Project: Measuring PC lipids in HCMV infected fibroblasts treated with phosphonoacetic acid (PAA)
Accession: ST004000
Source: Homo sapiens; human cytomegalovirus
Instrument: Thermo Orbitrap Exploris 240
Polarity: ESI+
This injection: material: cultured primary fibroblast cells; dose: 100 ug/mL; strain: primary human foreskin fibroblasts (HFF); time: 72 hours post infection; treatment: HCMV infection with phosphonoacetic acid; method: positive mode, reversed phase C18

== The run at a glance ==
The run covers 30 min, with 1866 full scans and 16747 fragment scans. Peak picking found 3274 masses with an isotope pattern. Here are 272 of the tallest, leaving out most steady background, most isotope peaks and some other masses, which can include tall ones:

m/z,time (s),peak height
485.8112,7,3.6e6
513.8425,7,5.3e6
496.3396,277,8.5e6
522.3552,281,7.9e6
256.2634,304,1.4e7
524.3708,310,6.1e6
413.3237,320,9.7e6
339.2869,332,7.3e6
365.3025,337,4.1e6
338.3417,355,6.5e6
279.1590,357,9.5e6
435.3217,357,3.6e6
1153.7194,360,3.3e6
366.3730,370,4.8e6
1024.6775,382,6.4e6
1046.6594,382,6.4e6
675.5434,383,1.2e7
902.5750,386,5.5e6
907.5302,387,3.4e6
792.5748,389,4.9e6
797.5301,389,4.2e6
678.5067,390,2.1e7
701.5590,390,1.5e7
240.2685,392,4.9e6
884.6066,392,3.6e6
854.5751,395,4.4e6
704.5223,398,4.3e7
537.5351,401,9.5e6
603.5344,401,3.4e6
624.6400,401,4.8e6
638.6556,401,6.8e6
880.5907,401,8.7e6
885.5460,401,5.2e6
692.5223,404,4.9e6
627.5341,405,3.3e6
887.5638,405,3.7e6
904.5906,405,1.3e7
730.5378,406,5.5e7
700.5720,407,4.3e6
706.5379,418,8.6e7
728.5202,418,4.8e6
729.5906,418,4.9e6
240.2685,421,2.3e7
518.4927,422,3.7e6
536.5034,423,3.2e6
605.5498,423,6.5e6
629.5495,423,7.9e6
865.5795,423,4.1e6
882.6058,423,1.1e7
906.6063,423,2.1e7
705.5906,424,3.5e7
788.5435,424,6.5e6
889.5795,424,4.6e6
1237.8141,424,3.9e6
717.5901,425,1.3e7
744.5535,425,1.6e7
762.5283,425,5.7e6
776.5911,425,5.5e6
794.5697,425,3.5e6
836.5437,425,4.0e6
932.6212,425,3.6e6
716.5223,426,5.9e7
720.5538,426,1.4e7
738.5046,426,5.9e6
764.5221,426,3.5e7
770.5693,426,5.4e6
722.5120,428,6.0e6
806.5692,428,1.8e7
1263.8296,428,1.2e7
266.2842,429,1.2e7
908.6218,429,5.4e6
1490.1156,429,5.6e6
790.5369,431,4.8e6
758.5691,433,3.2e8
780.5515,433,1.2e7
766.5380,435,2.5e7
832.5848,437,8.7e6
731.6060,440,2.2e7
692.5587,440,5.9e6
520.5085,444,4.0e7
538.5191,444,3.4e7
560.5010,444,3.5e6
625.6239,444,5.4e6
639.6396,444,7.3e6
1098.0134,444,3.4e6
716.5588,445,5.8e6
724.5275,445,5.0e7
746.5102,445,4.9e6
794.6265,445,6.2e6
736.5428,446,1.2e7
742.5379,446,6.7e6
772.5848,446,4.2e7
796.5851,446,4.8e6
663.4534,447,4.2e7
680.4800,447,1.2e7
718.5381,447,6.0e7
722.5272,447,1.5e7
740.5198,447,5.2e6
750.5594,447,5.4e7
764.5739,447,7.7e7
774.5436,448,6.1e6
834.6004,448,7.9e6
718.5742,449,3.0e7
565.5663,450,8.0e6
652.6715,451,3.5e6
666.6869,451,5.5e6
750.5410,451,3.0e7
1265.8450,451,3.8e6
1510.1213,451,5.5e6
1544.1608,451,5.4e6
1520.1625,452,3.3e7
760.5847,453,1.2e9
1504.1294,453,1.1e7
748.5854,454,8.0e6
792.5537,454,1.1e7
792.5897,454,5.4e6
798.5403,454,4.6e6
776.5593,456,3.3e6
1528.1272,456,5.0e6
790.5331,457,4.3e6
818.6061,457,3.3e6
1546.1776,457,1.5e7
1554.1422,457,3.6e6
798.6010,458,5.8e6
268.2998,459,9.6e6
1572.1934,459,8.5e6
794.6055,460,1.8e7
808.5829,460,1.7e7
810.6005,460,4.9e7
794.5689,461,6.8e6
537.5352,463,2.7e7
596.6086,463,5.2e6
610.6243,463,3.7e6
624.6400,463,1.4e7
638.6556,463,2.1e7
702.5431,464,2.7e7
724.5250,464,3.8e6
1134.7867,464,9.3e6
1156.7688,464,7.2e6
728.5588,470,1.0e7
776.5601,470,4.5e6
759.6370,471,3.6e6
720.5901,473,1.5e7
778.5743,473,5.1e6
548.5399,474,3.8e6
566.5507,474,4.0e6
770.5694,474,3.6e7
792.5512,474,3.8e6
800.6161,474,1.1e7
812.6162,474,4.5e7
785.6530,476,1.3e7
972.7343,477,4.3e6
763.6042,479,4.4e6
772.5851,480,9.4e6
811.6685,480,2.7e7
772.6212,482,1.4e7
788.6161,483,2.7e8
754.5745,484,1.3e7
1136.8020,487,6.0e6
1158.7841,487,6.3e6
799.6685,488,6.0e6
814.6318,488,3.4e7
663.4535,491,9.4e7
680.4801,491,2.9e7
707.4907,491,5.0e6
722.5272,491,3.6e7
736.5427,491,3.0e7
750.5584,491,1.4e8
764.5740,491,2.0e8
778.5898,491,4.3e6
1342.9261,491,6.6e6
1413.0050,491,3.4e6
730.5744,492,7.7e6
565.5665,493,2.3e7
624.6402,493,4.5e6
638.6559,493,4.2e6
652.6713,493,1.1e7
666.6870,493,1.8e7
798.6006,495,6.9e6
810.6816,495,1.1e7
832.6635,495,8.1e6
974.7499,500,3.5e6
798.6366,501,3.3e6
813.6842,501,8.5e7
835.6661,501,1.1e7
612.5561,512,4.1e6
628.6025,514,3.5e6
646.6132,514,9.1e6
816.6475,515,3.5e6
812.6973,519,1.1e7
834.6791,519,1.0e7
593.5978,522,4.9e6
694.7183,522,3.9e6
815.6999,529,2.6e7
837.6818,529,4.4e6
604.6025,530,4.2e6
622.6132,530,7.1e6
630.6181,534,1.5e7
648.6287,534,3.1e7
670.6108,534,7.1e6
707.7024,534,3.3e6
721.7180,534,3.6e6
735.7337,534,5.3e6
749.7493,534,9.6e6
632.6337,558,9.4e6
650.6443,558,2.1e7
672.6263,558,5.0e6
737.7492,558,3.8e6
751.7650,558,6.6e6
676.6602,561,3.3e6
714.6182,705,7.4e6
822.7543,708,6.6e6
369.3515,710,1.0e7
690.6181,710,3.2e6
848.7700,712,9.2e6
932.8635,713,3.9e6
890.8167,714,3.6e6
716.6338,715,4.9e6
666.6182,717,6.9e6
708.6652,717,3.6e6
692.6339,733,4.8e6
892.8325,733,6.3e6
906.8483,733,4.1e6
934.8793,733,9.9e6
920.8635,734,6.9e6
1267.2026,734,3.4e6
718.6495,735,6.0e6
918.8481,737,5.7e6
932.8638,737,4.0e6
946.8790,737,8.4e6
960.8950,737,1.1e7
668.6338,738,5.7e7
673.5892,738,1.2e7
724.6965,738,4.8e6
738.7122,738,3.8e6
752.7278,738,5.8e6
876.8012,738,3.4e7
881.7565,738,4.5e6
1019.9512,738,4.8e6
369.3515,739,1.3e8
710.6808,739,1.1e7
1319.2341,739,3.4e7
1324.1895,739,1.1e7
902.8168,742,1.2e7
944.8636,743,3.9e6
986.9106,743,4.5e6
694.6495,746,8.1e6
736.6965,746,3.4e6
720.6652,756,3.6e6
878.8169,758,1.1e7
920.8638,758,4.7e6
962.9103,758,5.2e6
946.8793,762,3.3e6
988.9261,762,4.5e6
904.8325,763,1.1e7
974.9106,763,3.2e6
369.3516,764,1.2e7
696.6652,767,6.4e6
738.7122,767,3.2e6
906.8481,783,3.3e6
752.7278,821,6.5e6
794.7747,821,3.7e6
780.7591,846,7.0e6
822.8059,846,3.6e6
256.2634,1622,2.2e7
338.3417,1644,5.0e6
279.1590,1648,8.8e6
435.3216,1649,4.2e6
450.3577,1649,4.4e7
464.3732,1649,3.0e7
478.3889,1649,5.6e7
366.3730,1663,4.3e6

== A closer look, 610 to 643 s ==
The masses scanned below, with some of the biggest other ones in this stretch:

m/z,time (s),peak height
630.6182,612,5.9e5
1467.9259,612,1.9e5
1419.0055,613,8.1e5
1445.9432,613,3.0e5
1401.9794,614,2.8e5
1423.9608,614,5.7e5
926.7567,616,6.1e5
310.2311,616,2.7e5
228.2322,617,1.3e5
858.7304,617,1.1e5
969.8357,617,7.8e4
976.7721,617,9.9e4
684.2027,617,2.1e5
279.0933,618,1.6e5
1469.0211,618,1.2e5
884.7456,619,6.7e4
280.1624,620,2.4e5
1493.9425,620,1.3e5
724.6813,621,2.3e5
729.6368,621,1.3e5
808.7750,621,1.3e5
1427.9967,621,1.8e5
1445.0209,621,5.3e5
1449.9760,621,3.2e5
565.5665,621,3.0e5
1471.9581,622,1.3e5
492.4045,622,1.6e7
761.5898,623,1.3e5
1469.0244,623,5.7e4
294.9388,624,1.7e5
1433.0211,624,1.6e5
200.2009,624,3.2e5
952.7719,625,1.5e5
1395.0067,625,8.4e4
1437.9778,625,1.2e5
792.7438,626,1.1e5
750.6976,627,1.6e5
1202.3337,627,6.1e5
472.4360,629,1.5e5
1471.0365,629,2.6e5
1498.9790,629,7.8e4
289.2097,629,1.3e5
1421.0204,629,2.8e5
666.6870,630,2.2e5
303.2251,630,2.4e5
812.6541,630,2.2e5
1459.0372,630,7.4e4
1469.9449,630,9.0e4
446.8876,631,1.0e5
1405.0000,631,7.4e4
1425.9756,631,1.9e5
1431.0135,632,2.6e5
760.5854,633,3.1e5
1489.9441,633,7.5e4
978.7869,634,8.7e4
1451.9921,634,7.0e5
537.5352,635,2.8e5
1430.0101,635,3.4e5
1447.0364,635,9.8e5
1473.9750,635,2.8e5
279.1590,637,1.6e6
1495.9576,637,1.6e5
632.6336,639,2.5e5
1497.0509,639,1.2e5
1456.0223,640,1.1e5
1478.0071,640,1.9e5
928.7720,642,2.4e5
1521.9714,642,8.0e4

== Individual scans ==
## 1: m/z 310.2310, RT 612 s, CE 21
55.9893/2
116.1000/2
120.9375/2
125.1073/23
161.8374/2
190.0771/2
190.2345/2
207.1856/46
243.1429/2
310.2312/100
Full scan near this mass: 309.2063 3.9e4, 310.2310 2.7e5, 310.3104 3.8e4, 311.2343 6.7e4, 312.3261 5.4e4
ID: Tentative composition C17H32N3S+. This scan alone may not settle the call. (p = 0.77).
Candidates for C17H31N3S [M+H]+, with the chance of each:
  N,N'-dicyclohexylthiomorpholine-4-carboximidamide, C1CCC(N=C(NC2CCCCC2)N2CCSCC2)CC1 (0.10)
  none of these (0.90)
Peak formulas, by exact mass:
  125.1073: C7H13N2+
  207.1856: C13H23N2+
  310.2312: C17H32N3S+ precursor

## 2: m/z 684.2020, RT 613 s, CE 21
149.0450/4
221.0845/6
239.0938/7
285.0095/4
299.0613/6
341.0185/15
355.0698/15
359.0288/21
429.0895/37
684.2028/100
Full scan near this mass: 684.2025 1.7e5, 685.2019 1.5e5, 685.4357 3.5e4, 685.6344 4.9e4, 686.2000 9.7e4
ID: Reads as siloxane background ion. (p = 0.95)

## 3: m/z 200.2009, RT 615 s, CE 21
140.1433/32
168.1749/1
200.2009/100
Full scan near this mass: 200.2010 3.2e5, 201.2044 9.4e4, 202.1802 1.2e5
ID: C12H26NO+; most likely C12H25NO as [M+H]+. No structure assigned. (p = 0.76).
Peak formulas, by exact mass:
  140.1433: C9H18N+
  200.2009: C12H26NO+ precursor

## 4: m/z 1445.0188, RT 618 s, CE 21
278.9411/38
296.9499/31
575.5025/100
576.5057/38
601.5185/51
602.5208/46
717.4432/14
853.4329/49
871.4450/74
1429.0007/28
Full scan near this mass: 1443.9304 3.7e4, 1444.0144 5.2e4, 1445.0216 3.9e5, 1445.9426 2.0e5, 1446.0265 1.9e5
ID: The ion is C79H148NO17P2+. This scan alone may not settle the call. Much of the strong signal is not assigned to this ion.

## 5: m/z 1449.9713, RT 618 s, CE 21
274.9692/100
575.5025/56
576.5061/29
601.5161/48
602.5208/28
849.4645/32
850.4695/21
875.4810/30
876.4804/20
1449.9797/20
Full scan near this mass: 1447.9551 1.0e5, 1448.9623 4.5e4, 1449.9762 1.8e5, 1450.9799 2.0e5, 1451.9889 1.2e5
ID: Elutes with scan 4, and the two masses fit one molecule, C79H144O17P2, as [M+NH4]+ there and [M+Na]+ here. So this ion is probably C79H144NaO17P2+.

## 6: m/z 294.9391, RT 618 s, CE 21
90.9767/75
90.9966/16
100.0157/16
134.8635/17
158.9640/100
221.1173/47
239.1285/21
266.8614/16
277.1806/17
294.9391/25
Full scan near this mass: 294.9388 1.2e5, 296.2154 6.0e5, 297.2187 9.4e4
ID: Reads as salt cluster ion. This scan alone may not settle the call. (p = 0.93)

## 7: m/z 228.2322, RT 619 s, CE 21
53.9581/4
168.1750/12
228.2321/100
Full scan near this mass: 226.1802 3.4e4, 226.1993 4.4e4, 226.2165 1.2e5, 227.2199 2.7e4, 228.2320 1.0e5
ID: Tentative composition C14H30NO+. This scan alone may not settle the call. (p = 0.87).
Peak formulas, by exact mass:
  168.1750: C11H22N+
  228.2321: C14H30NO+ precursor

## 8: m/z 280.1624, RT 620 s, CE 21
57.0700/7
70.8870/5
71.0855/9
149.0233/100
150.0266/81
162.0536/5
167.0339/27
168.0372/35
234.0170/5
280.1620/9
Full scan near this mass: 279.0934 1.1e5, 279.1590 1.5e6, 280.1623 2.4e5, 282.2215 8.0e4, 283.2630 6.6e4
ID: Tentatively MEHP, CCCCC(CC)COC(=O)c1ccccc1C(=O)O (C16H22O4, [M+H]+). The selected precursor is its M+1 isotope peak. (p = 0.62)

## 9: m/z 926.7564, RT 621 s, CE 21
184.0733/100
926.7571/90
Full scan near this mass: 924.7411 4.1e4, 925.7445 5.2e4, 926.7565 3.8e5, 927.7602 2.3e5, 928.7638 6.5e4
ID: phosphatidylcholine; PC 46:2; C54H104NO8P; [M+H]+. Only the total of carbons and double bonds is known.
Peak formulas, by exact mass:
  184.0733: C5H15NO4P+
  926.7571: C54H105NO8P+ precursor

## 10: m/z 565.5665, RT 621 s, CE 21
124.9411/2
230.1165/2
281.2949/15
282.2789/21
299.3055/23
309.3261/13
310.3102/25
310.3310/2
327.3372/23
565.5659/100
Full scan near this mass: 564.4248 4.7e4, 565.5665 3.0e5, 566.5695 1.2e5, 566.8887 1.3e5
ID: Likely N-[2-(hexadecanoylamino)ethyl]octadecanamide, CCCCCCCCCCCCCCCCCC(=O)NCCNC(=O)CCCCCCCCCCCCCCC or a close isomer (C36H72N2O2, [M+H]+). (p = 0.72).
Peak formulas, by exact mass:
  281.2949: C18H37N2+
  282.2789: C18H36NO+
  299.3055: C18H39N2O+
  309.3261: C20H41N2+
  310.3102: C20H40NO+
  327.3372: C20H43N2O+
  565.5659: C36H73N2O2+ precursor

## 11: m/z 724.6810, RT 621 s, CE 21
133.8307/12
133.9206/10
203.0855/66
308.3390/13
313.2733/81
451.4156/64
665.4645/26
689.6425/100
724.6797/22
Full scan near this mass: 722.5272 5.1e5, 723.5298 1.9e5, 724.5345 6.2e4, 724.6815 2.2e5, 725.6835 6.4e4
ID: Lipid: DG 16:0_26:1 (C45H86O5, [M+NH4]+). Chain lengths come from the fragments; sn-positions and double-bond positions are open.
Peak formulas, by exact mass:
  313.2733: C19H37O3+
  451.4156: C29H55O3+
  689.6425: C45H85O4+
  724.6797: C45H90NO5+ precursor

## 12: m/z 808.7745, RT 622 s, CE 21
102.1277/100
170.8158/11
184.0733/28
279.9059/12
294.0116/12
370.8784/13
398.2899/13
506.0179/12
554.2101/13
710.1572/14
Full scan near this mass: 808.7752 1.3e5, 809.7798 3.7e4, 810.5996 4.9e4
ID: Tentative composition C51H102NO5+. This scan alone may not settle the call. (p = 0.72)

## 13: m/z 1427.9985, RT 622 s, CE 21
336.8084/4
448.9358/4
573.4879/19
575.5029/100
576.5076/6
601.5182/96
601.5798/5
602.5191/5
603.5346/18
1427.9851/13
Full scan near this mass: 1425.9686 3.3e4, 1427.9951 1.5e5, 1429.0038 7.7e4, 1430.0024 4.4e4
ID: Comes out with scan 4, and the two masses fit one molecule, C79H144O17P2, as [M+NH4]+ there and [M+H]+ here. So this ion is probably C79H145O17P2+.

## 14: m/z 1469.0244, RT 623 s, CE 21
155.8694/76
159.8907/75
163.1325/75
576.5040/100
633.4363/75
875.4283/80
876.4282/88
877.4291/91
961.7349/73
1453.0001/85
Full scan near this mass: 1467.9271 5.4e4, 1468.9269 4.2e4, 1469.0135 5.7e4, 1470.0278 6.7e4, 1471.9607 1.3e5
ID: Tentative composition C81H148NO17P2+. This ion alone may not settle the call. Much of the strong signal is not assigned to this ion.

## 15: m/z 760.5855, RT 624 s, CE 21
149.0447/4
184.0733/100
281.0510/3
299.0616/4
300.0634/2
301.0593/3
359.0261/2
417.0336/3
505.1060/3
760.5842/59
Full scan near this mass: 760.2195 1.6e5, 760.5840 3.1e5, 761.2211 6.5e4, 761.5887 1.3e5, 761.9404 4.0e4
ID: Level 3: PC 34:1 | C42H82NO8P | [M+H]+. Only the total of carbons and double bonds is known.
Peak formulas, by exact mass:
  184.0733: C5H15NO4P+
  760.5842: C42H83NO8P+ precursor

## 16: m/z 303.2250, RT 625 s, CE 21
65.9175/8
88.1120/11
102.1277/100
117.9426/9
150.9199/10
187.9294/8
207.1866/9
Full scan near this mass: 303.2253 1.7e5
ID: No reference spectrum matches. No confident formula.

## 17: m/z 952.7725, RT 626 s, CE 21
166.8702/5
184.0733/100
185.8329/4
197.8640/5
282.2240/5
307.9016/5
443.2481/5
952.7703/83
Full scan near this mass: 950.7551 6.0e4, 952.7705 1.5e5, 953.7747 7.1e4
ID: Tentative composition C56H107NO8P+. (p = 0.63).
Peak formulas, by exact mass:
  184.0733: C5H15NO4P+
  952.7703: C56H107NO8P+ precursor

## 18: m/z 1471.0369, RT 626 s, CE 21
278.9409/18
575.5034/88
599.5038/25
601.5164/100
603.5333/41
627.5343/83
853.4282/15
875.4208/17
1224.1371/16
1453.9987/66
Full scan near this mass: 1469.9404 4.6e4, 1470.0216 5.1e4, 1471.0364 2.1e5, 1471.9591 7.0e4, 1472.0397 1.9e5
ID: Tentative composition C81H150NO17P2+. Much of the strong signal is not assigned to this ion.

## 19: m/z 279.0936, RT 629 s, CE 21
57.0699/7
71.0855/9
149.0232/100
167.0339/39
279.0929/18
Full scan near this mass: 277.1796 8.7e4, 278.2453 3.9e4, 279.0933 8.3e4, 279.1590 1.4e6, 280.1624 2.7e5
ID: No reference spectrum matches. No confident formula. The spectrum may be mixed.

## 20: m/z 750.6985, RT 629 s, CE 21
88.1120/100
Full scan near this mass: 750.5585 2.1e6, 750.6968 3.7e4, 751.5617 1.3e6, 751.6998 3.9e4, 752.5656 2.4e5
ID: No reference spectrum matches. Candidate ion formulas, none certain: C47H92NO5+, score 0.27. The spectrum may be mixed.

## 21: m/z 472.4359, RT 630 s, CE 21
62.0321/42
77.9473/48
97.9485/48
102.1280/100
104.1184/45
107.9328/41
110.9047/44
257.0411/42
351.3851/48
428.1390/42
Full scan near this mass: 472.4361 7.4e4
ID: Tentative composition C28H58NO4+. Much of the strong signal is not assigned to this ion.

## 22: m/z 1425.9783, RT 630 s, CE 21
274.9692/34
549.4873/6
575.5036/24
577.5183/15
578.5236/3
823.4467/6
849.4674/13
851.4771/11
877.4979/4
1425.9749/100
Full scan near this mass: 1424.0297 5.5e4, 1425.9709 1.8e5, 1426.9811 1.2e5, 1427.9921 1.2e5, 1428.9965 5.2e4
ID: Tentatively the lipid CL 68:3 (C77H144O17P2, [M+Na]+).

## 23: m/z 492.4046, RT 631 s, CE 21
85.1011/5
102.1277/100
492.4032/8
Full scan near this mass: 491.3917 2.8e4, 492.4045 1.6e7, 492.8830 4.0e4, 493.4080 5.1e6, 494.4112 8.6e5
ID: Tentatively CCCCCCNC(=O)CCC(C)C1CCC2C3C(O)CC4CC(O)CCC4(C)C3CC(O)C12C (C30H53NO4, [M+H]+). (p = 0.51).
Candidates for C30H53NO4 [M+H]+, with the chance of each:
  CCCCCCNC(=O)CCC(C)C1CCC2C3C(O)CC4CC(O)CCC4(C)C3CC(O)C12C (0.51)
  CCCCCCNC(=O)CCC(C)C1CCC2C3C(O)C(O)C4CC(O)CCC4(C)C3CCC12C (in silico) (0.04)
  none of these (0.45)
Peak formulas, by exact mass:
  85.1011: C6H13+
  102.1277: C6H16N+
  492.4032: C30H54NO4+ precursor

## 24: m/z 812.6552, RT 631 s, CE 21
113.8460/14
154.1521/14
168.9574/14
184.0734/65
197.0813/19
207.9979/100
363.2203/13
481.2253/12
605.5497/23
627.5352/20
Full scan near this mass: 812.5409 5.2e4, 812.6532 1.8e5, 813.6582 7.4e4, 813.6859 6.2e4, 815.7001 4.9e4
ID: Formula only (level 4): ion C47H91NO7P+; adduct uncertain.
Peak formulas, by exact mass:
  184.0734: C5H15NO4P+
  197.0813: C10H13O4+
  605.5497: C39H73O4+

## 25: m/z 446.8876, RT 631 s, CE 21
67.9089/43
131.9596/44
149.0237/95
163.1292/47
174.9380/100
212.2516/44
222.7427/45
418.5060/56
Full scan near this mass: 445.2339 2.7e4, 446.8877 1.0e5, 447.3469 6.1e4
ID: Reads as inorganic or metal-containing ion. (p = 0.65)

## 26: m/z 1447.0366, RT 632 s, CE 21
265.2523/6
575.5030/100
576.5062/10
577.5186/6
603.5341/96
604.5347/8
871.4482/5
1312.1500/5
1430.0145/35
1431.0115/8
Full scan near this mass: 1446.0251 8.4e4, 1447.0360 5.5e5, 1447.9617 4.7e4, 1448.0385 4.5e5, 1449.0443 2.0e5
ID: The ion is C79H150NO17P2+. Much of the strong signal is not assigned to this ion.

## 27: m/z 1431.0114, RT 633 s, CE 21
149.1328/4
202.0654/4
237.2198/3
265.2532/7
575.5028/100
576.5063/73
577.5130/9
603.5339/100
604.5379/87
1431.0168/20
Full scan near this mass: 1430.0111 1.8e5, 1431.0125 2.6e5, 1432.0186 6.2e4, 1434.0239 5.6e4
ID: The ion is C79H147O17P2+. The selected precursor is its M+1 isotope peak.

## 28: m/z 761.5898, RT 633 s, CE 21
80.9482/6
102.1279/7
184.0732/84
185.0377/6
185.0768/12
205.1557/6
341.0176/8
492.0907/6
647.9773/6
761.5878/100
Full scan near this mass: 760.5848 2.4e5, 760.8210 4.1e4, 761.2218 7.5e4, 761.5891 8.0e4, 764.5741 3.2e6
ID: Likely the lipid PC 34:1 (C42H82NO8P, [M+H]+). The selected precursor is its M+1 isotope peak. (p = 0.88) The spectrum may be mixed.

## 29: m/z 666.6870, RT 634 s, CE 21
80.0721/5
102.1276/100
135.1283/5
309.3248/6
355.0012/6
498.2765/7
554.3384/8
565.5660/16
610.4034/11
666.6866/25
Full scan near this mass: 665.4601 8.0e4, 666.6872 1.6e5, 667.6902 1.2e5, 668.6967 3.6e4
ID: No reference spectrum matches. Candidate ion formulas, none certain: C42H88N3O2+, score 0.08.

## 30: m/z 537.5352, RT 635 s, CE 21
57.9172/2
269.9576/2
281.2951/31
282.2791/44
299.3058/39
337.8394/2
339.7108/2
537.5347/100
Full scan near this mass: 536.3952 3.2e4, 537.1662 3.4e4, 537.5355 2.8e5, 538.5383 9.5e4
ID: Likely N-[2-(hexadecanoylamino)ethyl]hexadecanamide, CCCCCCCCCCCCCCCC(=O)NCCNC(=O)CCCCCCCCCCCCCCC or a close isomer (C34H68N2O2, [M+H]+). (p = 0.72). Likely class: Fatty Acyls.
Peak formulas, by exact mass:
  281.2951: C18H37N2+
  282.2791: C18H36NO+
  299.3058: C18H39N2O+
  537.5347: C34H69N2O2+ precursor

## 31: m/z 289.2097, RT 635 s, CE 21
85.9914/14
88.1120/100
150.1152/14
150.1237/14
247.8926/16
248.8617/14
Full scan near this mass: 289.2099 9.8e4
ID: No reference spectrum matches. No confident formula.

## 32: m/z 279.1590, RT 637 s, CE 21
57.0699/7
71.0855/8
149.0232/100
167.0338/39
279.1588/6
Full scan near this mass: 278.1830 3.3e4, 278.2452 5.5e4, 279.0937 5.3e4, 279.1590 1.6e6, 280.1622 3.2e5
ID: Tentatively MEHP, CCCCC(CC)COC(=O)c1ccccc1C(=O)O (C16H22O4, [M+H]+). (p = 0.67). Likely class: Benzene and substituted derivatives.
Candidates for C16H22O4 [M+H]+, with the chance of each:
  MEHP, CCCCC(CC)COC(=O)c1ccccc1C(=O)O (0.67)
  Octyl hydrogen phthalate, CCCCCCCCOC(=O)c1ccccc1C(=O)O (0.04)
  none of these (0.29)
Peak formulas, by exact mass:
  57.0699: C4H9+
  71.0855: C5H11+
  149.0232: C8H5O3+
  167.0338: C8H7O4+
  279.1588: C16H23O4+ precursor

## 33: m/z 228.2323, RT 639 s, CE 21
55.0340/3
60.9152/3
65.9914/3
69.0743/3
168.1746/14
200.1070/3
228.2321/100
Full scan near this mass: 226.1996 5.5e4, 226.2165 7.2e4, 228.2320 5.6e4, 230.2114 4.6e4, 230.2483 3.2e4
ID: C14H30NO+; most likely C14H29NO as [M+H]+. No structure assigned.

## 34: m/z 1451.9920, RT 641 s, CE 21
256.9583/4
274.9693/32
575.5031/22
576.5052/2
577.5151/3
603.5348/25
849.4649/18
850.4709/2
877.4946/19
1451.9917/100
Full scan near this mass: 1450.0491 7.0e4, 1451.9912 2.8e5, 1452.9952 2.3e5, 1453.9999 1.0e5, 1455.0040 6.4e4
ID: Appears at about the same time as scan 26, and the two masses fit one molecule, C79H146O17P2, as [M+NH4]+ there and [M+Na]+ here. The ion is then C79H146NaO17P2+.

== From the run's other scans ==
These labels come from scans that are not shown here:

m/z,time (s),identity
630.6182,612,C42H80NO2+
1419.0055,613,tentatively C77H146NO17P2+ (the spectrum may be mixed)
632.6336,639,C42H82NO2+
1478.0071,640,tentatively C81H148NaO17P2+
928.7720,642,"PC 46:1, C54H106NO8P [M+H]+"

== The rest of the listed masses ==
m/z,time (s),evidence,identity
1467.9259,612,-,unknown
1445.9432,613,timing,probably [M+2Na-H]+ of the molecule that gives 1419.0055 (tentatively C77H142O17P2)
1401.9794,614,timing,probably [M+H]+ of the molecule that gives 1419.0055 (tentatively C77H142O17P2)
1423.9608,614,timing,probably [M+Na]+ of the molecule that gives 1419.0055 (tentatively C77H142O17P2)
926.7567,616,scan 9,"PC 46:2, C54H104NO8P [M+H]+"
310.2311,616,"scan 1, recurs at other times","tentatively C17H32N3S+ (perhaps background, or a peak's tail)"
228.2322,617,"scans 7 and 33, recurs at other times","probably C14H29NO [M+H]+ (perhaps background, or a peak's tail)"
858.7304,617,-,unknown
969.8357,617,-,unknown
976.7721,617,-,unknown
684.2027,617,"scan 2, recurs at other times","probably a siloxane background ion (perhaps background, or a peak's tail)"
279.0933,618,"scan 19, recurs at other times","unknown (perhaps background, or a peak's tail)"
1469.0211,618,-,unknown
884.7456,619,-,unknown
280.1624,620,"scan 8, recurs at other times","perhaps an isotope peak of C16H23O4+ (perhaps background, or a peak's tail)"
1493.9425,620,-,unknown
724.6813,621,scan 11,"DG 16:0_26:1, C45H86O5 [M+NH4]+"
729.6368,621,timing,probably [M+Na]+ of the molecule that gives 724.6813 (DG 16:0_26:1)
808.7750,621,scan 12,tentatively C51H102NO5+
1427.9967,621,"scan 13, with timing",probably [M+H]+ of the molecule that gives 1445.0209 (C79H144O17P2)
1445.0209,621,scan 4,"probably C79H148NO17P2+ (the spectrum may be mixed), which with 1427.9967, 1449.9760 and 1471.9581 fits [M+NH4]+ of C79H144O17P2"
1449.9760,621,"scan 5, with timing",probably [M+Na]+ of the molecule that gives 1445.0209 (C79H144O17P2)
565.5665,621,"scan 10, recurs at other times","likely N-[2-(hexadecanoylamino)ethyl]octadecanamide or an isomer, C36H72N2O2 [M+H]+, usually a lab contaminant (perhaps background, or a peak's tail)"
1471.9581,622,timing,probably [M+2Na-H]+ of the molecule that gives 1445.0209 (C79H144O17P2)
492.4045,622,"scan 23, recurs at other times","tentatively CCCCCCNC(=O)CCC(C)C1CCC2C3C(O)CC4CC(O)CCC4(C)C3CC(O)C12C, C30H53NO4 [M+H]+ (perhaps background, or a peak's tail)"
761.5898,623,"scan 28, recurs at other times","perhaps an isotope peak of C42H83NO8P+ (perhaps background, or a peak's tail)"
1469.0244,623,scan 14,tentatively C81H148NO17P2+ (the spectrum may be mixed)
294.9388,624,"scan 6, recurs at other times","probably a salt cluster ion (perhaps background, or a peak's tail)"
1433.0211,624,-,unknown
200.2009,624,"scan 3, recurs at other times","probably C12H25NO [M+H]+ (perhaps background, or a peak's tail)"
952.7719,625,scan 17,tentatively C56H107NO8P+
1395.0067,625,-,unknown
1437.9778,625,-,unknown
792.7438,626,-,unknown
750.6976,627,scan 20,unknown
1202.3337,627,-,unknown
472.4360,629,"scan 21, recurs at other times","tentatively C28H58NO4+ (the spectrum may be mixed) (perhaps background, or a peak's tail)"
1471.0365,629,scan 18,tentatively C81H150NO17P2+ (the spectrum may be mixed)
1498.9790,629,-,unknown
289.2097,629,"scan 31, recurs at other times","unknown (perhaps background, or a peak's tail)"
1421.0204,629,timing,probably [M+NH4]+ of the molecule that gives 1425.9756 (tentatively CL 68:3)
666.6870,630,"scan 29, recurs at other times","unknown (perhaps background, or a peak's tail)"
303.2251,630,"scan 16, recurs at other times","unknown (perhaps background, or a peak's tail)"
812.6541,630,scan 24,C47H91NO7P+
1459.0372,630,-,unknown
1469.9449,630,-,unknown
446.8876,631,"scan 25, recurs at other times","probably an inorganic or metal-containing ion (perhaps background, or a peak's tail)"
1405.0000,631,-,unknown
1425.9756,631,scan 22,"tentatively CL 68:3, C77H144O17P2 [M+Na]+"
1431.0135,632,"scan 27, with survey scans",probably an isotope peak of 1430.0101
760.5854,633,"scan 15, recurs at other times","PC 34:1, C42H82NO8P [M+H]+ (perhaps background, or a peak's tail)"
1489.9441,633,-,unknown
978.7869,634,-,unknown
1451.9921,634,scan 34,probably C79H146O17P2 [M+Na]+
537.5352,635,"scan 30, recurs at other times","likely N-[2-(hexadecanoylamino)ethyl]hexadecanamide or an isomer, C34H68N2O2 [M+H]+, usually a lab contaminant (perhaps background, or a peak's tail)"
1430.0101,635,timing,probably [M+H]+ of the molecule that gives 1451.9921 (C79H146O17P2)
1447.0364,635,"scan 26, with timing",probably [M+NH4]+ of the molecule that gives 1451.9921 (C79H146O17P2)
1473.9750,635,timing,probably [M+2Na-H]+ of the molecule that gives 1451.9921 (C79H146O17P2)
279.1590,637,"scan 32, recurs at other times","tentatively MEHP, C16H22O4 [M+H]+, usually a lab contaminant (perhaps background, or a peak's tail)"
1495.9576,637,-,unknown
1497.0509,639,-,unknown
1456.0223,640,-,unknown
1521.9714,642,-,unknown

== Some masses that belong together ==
- At 613 s, 4 masses probably come from one molecule, C77H142O17P2: 1419.0055 [M+NH4]+, 1401.9794 [M+H]+, 1423.9608 [M+Na]+ and 1445.9432 [M+2Na-H]+.
- At 621 s, 2 masses probably come from one molecule, DG 16:0_26:1 (C45H86O5): 724.6813 [M+NH4]+ and 729.6368 [M+Na]+.
- At 621 s, 4 masses probably come from one molecule, C79H144O17P2: 1445.0209 [M+NH4]+, 1427.9967 [M+H]+, 1449.9760 [M+Na]+ and 1471.9581 [M+2Na-H]+.
- At 631 s, 2 masses probably come from one molecule, tentatively CL 68:3 (C77H144O17P2): 1425.9756 [M+Na]+ and 1421.0204 [M+NH4]+.
- At 634 s, 4 masses probably come from one molecule, C79H146O17P2: 1451.9921 [M+Na]+, 1430.0101 [M+H]+, 1447.0364 [M+NH4]+ and 1473.9750 [M+2Na-H]+.